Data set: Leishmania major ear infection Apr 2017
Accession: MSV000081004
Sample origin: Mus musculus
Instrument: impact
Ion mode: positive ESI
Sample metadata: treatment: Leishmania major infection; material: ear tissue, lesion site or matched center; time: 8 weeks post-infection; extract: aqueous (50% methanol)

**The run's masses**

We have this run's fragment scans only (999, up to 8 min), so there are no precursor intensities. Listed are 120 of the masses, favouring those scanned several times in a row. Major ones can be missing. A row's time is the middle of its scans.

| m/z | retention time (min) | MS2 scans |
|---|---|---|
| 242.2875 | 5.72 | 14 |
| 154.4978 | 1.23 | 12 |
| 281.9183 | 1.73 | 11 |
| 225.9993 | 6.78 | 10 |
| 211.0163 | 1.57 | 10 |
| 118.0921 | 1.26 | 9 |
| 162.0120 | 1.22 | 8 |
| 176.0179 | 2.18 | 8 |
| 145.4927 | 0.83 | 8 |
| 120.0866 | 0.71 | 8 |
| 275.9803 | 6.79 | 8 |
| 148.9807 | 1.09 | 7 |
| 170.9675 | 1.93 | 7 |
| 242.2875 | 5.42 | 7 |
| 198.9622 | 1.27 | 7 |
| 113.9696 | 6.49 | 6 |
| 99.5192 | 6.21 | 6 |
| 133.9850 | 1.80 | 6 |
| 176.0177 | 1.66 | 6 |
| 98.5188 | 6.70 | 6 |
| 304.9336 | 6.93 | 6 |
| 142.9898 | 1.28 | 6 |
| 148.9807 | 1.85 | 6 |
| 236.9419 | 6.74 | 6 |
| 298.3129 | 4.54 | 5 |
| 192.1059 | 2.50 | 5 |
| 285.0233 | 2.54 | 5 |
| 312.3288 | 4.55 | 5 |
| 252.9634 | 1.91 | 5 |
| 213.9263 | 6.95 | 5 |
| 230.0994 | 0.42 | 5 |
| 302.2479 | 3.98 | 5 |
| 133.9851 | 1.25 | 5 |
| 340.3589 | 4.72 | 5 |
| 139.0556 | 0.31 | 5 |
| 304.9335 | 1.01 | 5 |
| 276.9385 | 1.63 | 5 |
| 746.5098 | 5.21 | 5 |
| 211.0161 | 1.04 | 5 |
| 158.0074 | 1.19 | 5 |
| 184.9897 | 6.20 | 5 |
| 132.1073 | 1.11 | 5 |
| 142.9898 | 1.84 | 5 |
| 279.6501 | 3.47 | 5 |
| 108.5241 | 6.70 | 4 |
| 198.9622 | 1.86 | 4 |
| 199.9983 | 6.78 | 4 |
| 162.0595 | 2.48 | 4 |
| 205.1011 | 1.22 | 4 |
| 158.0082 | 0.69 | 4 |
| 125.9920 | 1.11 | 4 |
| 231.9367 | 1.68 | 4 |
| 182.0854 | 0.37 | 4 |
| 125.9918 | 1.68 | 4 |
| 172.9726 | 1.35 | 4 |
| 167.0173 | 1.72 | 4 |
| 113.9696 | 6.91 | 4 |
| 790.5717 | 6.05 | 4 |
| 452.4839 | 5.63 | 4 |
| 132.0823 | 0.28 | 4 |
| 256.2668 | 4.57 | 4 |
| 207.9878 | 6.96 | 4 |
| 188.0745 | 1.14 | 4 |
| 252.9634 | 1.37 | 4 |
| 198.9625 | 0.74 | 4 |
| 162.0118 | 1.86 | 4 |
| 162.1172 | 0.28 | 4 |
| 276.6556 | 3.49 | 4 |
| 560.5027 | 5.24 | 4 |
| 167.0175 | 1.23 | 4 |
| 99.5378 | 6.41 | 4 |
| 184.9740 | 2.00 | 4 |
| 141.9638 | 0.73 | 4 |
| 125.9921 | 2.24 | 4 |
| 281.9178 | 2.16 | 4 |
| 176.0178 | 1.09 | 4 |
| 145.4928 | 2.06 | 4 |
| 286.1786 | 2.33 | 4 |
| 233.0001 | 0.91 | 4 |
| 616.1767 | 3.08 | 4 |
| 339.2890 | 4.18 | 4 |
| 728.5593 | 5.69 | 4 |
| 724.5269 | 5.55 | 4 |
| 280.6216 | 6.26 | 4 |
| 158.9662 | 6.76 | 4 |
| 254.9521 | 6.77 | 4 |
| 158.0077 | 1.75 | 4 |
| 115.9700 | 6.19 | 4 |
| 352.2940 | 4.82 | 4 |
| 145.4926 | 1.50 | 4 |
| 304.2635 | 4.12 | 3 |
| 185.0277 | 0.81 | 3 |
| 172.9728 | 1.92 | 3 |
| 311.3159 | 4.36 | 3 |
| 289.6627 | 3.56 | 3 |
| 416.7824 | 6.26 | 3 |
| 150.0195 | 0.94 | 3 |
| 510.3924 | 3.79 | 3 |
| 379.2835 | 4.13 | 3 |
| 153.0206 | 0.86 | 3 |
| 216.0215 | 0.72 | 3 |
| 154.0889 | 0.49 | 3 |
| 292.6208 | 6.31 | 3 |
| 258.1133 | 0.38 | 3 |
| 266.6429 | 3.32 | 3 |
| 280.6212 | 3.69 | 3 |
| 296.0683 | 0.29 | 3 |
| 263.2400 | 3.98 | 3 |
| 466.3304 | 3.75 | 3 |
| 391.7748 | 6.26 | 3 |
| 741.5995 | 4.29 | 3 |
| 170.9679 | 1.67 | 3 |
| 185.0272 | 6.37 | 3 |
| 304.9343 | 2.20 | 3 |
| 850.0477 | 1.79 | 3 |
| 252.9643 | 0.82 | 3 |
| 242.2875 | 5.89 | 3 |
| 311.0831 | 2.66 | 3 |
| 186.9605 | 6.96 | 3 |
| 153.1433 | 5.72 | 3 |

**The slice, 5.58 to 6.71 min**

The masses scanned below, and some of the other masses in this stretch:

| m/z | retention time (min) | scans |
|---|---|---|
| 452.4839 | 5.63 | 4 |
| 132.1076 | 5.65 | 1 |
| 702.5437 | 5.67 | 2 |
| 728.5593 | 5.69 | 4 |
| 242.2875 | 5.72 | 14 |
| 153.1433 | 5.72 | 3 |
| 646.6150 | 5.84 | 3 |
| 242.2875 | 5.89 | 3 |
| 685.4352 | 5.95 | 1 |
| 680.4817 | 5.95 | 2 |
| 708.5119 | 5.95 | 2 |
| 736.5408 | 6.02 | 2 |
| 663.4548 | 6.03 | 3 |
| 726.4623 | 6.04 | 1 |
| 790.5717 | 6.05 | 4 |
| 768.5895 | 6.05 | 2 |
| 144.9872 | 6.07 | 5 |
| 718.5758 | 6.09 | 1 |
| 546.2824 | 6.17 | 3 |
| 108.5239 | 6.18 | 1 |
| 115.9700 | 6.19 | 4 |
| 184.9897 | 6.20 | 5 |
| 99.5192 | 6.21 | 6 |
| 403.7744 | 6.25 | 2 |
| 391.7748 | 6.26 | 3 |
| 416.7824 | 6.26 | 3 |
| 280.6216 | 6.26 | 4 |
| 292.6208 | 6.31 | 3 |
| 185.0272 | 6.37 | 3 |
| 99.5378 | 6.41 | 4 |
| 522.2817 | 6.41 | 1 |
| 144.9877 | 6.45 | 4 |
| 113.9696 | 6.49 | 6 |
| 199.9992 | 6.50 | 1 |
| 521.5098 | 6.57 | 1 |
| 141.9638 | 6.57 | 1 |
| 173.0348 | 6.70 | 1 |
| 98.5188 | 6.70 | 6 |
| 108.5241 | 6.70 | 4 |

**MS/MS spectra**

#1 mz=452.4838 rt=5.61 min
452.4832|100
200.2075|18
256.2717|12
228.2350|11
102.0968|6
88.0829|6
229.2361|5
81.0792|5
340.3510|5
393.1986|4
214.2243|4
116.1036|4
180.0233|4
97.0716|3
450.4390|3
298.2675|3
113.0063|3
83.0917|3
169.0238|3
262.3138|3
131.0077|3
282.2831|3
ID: Ion formula probably C30H62NO+. A better scan would help confirm this.

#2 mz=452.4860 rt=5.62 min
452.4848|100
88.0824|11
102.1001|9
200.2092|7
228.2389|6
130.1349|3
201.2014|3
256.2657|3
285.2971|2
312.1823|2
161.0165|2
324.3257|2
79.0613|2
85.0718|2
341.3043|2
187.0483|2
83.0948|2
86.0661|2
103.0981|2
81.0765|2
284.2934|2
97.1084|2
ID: Ion formula probably C30H62NO+. A better scan would help confirm this.

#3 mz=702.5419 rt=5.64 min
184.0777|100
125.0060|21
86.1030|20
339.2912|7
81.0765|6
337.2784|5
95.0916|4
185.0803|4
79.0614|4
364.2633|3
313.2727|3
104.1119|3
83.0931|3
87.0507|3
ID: Likely formula C39H76NO7P ([M+H]+, ion C39H77NO7P+). Likely class: Glycerophospholipids.
Peak formulas, by exact mass:
  m/z 184.0777 C12H10NO+
  m/z 339.2912 C21H39O3+

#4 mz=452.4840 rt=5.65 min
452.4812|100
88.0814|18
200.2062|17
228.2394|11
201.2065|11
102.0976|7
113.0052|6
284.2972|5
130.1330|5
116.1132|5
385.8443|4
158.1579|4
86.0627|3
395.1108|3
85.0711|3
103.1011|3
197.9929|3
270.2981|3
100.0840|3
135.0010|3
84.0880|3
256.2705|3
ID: Ion formula probably C30H62NO+.

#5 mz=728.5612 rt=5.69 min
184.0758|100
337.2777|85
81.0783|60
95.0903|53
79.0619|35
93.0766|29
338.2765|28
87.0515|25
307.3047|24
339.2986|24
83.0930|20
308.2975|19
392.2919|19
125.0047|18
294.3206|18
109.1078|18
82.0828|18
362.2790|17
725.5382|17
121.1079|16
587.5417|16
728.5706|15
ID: Ion formula probably C41H79NO7P+.

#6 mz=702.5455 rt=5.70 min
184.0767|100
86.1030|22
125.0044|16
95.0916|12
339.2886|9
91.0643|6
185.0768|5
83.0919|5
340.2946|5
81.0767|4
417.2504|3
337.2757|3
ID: Likely formula C39H76NO7P ([M+H]+, ion C39H77NO7P+). Likely class: Glycerophospholipids.
Peak formulas, by exact mass:
  m/z 184.0767 C12H10NO+
  m/z 339.2886 C21H39O3+

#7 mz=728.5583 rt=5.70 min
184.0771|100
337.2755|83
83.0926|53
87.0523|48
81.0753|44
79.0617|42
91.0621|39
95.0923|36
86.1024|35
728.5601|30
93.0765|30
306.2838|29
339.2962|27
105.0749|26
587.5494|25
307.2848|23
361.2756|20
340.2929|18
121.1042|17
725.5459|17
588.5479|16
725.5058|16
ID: Ion formula probably C41H79NO7P+.

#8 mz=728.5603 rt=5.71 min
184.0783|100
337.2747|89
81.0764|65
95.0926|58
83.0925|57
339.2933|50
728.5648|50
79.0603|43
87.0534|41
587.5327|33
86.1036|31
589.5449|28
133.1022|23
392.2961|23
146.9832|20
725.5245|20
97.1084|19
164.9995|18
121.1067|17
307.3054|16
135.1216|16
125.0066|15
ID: Ion formula probably C41H79NO7P+.

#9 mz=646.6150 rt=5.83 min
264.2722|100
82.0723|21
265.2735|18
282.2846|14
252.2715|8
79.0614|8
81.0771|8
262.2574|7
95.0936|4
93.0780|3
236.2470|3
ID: Likely formula C42H79NO3 ([M+H]+, ion C42H80NO3+). A better scan would help confirm this.
Peak formulas, by exact mass:
  m/z 252.2715 C17H34N+
  m/z 264.2722 C18H34N+

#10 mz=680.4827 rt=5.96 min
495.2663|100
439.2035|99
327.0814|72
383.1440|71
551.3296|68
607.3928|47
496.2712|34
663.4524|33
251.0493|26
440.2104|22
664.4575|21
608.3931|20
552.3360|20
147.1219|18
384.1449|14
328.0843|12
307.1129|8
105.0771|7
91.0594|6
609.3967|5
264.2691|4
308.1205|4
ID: Ion formula probably C42H67NO4P+.
Peak formulas, by exact mass:
  m/z 264.2691 C18H34N+
  m/z 383.1440 C22H24O4P+
  m/z 439.2035 C26H32O4P+
  m/z 495.2663 C30H40O4P+ (C12H27N lost)
  m/z 551.3296 C34H48O4P+ (C8H19N lost)
  m/z 607.3928 C38H56O4P+ (C4H11N lost)
  m/z 608.3931 C37H55NO4P+ (C5H12 lost)
  m/z 663.4524 C42H64O4P+ (NH3 lost)
  m/z 664.4575 C41H63NO4P+ (CH4 lost)

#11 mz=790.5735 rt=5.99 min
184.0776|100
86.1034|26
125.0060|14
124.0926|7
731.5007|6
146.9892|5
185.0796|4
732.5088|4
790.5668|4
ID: Tentatively the lipid PC O-38:7 (C46H80NO7P, [M+H]+).
Peak formulas, by exact mass:
  m/z 184.0776 C12H10NO+
  m/z 731.5007 C43H72O7P+ (C3H9N lost)

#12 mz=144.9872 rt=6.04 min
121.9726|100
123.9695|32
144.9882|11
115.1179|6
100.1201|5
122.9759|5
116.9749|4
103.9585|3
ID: Reads as inorganic or metal-containing ion. A better scan would help confirm this.

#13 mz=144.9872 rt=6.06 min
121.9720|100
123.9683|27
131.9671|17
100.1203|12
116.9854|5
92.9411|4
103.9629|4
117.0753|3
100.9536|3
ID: Reads as inorganic or metal-containing ion.

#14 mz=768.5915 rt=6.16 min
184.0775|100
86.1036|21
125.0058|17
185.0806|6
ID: Probably PC O-36:4, C44H82NO7P, as [M+H]+.
Peak formulas, by exact mass:
  m/z 184.0775 C12H10NO+

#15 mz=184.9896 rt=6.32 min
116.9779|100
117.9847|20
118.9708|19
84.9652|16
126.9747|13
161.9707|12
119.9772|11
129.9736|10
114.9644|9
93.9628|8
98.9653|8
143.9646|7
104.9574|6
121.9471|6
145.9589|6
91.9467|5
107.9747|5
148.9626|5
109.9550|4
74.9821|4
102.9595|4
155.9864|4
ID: Reads as inorganic or metal-containing ion.

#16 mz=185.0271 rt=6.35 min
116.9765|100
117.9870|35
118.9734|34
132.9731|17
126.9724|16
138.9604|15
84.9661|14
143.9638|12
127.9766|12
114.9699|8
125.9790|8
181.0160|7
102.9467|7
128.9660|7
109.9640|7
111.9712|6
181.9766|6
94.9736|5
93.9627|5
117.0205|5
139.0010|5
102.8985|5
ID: Reads as inorganic or metal-containing ion. A better scan would help confirm this.

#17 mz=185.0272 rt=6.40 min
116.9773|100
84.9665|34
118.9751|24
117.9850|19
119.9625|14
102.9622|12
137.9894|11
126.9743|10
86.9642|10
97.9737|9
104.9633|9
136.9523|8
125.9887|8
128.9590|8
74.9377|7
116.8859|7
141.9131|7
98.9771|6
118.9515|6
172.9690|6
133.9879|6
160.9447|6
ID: Reads as inorganic or metal-containing ion. A better scan would help confirm this.

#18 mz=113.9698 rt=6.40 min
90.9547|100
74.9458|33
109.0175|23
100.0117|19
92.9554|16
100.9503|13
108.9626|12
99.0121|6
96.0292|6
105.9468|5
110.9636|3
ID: Reads as inorganic or metal-containing ion.

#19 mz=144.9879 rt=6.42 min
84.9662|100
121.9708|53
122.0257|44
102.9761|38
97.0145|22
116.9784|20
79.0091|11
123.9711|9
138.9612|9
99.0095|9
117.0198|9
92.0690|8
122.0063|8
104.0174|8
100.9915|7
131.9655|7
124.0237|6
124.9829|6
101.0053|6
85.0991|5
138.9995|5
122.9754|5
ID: Reads as inorganic or metal-containing ion.

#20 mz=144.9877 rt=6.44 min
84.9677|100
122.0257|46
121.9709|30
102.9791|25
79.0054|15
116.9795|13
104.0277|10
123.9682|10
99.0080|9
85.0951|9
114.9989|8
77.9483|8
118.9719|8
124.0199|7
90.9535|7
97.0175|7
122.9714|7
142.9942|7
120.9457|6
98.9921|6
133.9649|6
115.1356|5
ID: Reads as inorganic or metal-containing ion.

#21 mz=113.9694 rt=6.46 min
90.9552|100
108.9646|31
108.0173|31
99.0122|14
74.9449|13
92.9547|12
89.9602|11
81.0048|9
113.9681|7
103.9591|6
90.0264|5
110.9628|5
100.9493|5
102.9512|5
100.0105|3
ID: Reads as inorganic or metal-containing ion.

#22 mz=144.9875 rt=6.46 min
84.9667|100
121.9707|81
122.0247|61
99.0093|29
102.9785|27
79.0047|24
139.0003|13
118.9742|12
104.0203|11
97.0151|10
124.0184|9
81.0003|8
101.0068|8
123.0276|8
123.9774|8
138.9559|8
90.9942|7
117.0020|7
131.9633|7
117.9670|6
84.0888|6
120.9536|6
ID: Reads as inorganic or metal-containing ion.

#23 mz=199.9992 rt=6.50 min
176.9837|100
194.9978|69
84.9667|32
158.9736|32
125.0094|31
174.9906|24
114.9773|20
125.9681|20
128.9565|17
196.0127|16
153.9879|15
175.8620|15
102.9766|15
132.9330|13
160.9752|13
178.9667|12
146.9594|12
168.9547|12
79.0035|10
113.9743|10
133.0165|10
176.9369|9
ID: Reads as inorganic or metal-containing ion. A better scan would help confirm this.

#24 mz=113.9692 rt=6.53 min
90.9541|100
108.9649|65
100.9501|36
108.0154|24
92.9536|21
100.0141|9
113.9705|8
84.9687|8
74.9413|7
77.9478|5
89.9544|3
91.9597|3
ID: Reads as inorganic or metal-containing ion. A better scan would help confirm this.

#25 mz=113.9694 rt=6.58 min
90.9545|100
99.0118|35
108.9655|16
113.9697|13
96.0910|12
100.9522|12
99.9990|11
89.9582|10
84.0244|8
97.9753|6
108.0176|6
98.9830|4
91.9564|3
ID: Reads as inorganic or metal-containing ion.

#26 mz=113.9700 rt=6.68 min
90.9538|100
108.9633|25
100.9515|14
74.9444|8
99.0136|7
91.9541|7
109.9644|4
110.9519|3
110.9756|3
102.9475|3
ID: Reads as inorganic or metal-containing ion. A better scan would help confirm this.

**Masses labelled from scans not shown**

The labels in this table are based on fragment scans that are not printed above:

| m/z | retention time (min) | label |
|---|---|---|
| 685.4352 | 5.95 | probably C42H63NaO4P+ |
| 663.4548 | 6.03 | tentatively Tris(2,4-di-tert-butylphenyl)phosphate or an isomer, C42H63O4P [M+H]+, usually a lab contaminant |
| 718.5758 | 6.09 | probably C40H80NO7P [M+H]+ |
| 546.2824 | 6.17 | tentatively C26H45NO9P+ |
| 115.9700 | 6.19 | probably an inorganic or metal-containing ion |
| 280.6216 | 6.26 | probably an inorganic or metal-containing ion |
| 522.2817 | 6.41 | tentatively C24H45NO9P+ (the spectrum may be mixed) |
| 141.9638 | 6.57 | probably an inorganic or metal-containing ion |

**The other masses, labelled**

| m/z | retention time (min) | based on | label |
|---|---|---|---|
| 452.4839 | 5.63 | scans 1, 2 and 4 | tentatively C30H62NO+ |
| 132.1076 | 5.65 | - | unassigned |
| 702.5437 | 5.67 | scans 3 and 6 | probably C39H76NO7P [M+H]+ |
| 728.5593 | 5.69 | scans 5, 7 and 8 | tentatively C41H79NO7P+ |
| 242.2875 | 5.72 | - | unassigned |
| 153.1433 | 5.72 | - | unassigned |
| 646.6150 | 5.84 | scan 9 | probably C42H79NO3 [M+H]+ |
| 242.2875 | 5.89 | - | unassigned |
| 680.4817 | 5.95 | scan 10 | tentatively C42H67NO4P+ |
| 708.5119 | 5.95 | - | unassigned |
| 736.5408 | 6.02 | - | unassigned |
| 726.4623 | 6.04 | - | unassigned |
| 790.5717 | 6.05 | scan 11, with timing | tentatively PC O-38:7, C46H80NO7P [M+H]+, though it may just be [M+Na]+ of the molecule that gives 768.5895 (likely PC O-36:4) |
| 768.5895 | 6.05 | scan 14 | likely PC O-36:4, C44H82NO7P [M+H]+ |
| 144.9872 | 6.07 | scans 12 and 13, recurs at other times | probably an inorganic or metal-containing ion (perhaps background, or a peak's tail) |
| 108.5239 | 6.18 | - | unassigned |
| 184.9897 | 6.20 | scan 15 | probably an inorganic or metal-containing ion |
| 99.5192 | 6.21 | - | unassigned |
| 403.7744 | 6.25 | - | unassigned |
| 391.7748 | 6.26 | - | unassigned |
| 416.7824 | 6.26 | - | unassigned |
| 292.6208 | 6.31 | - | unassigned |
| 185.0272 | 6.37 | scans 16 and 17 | probably an inorganic or metal-containing ion |
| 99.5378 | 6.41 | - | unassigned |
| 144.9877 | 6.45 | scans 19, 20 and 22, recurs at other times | probably an inorganic or metal-containing ion (perhaps background, or a peak's tail) |
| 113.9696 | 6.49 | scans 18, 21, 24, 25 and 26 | probably an inorganic or metal-containing ion |
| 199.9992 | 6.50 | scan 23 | probably an inorganic or metal-containing ion |
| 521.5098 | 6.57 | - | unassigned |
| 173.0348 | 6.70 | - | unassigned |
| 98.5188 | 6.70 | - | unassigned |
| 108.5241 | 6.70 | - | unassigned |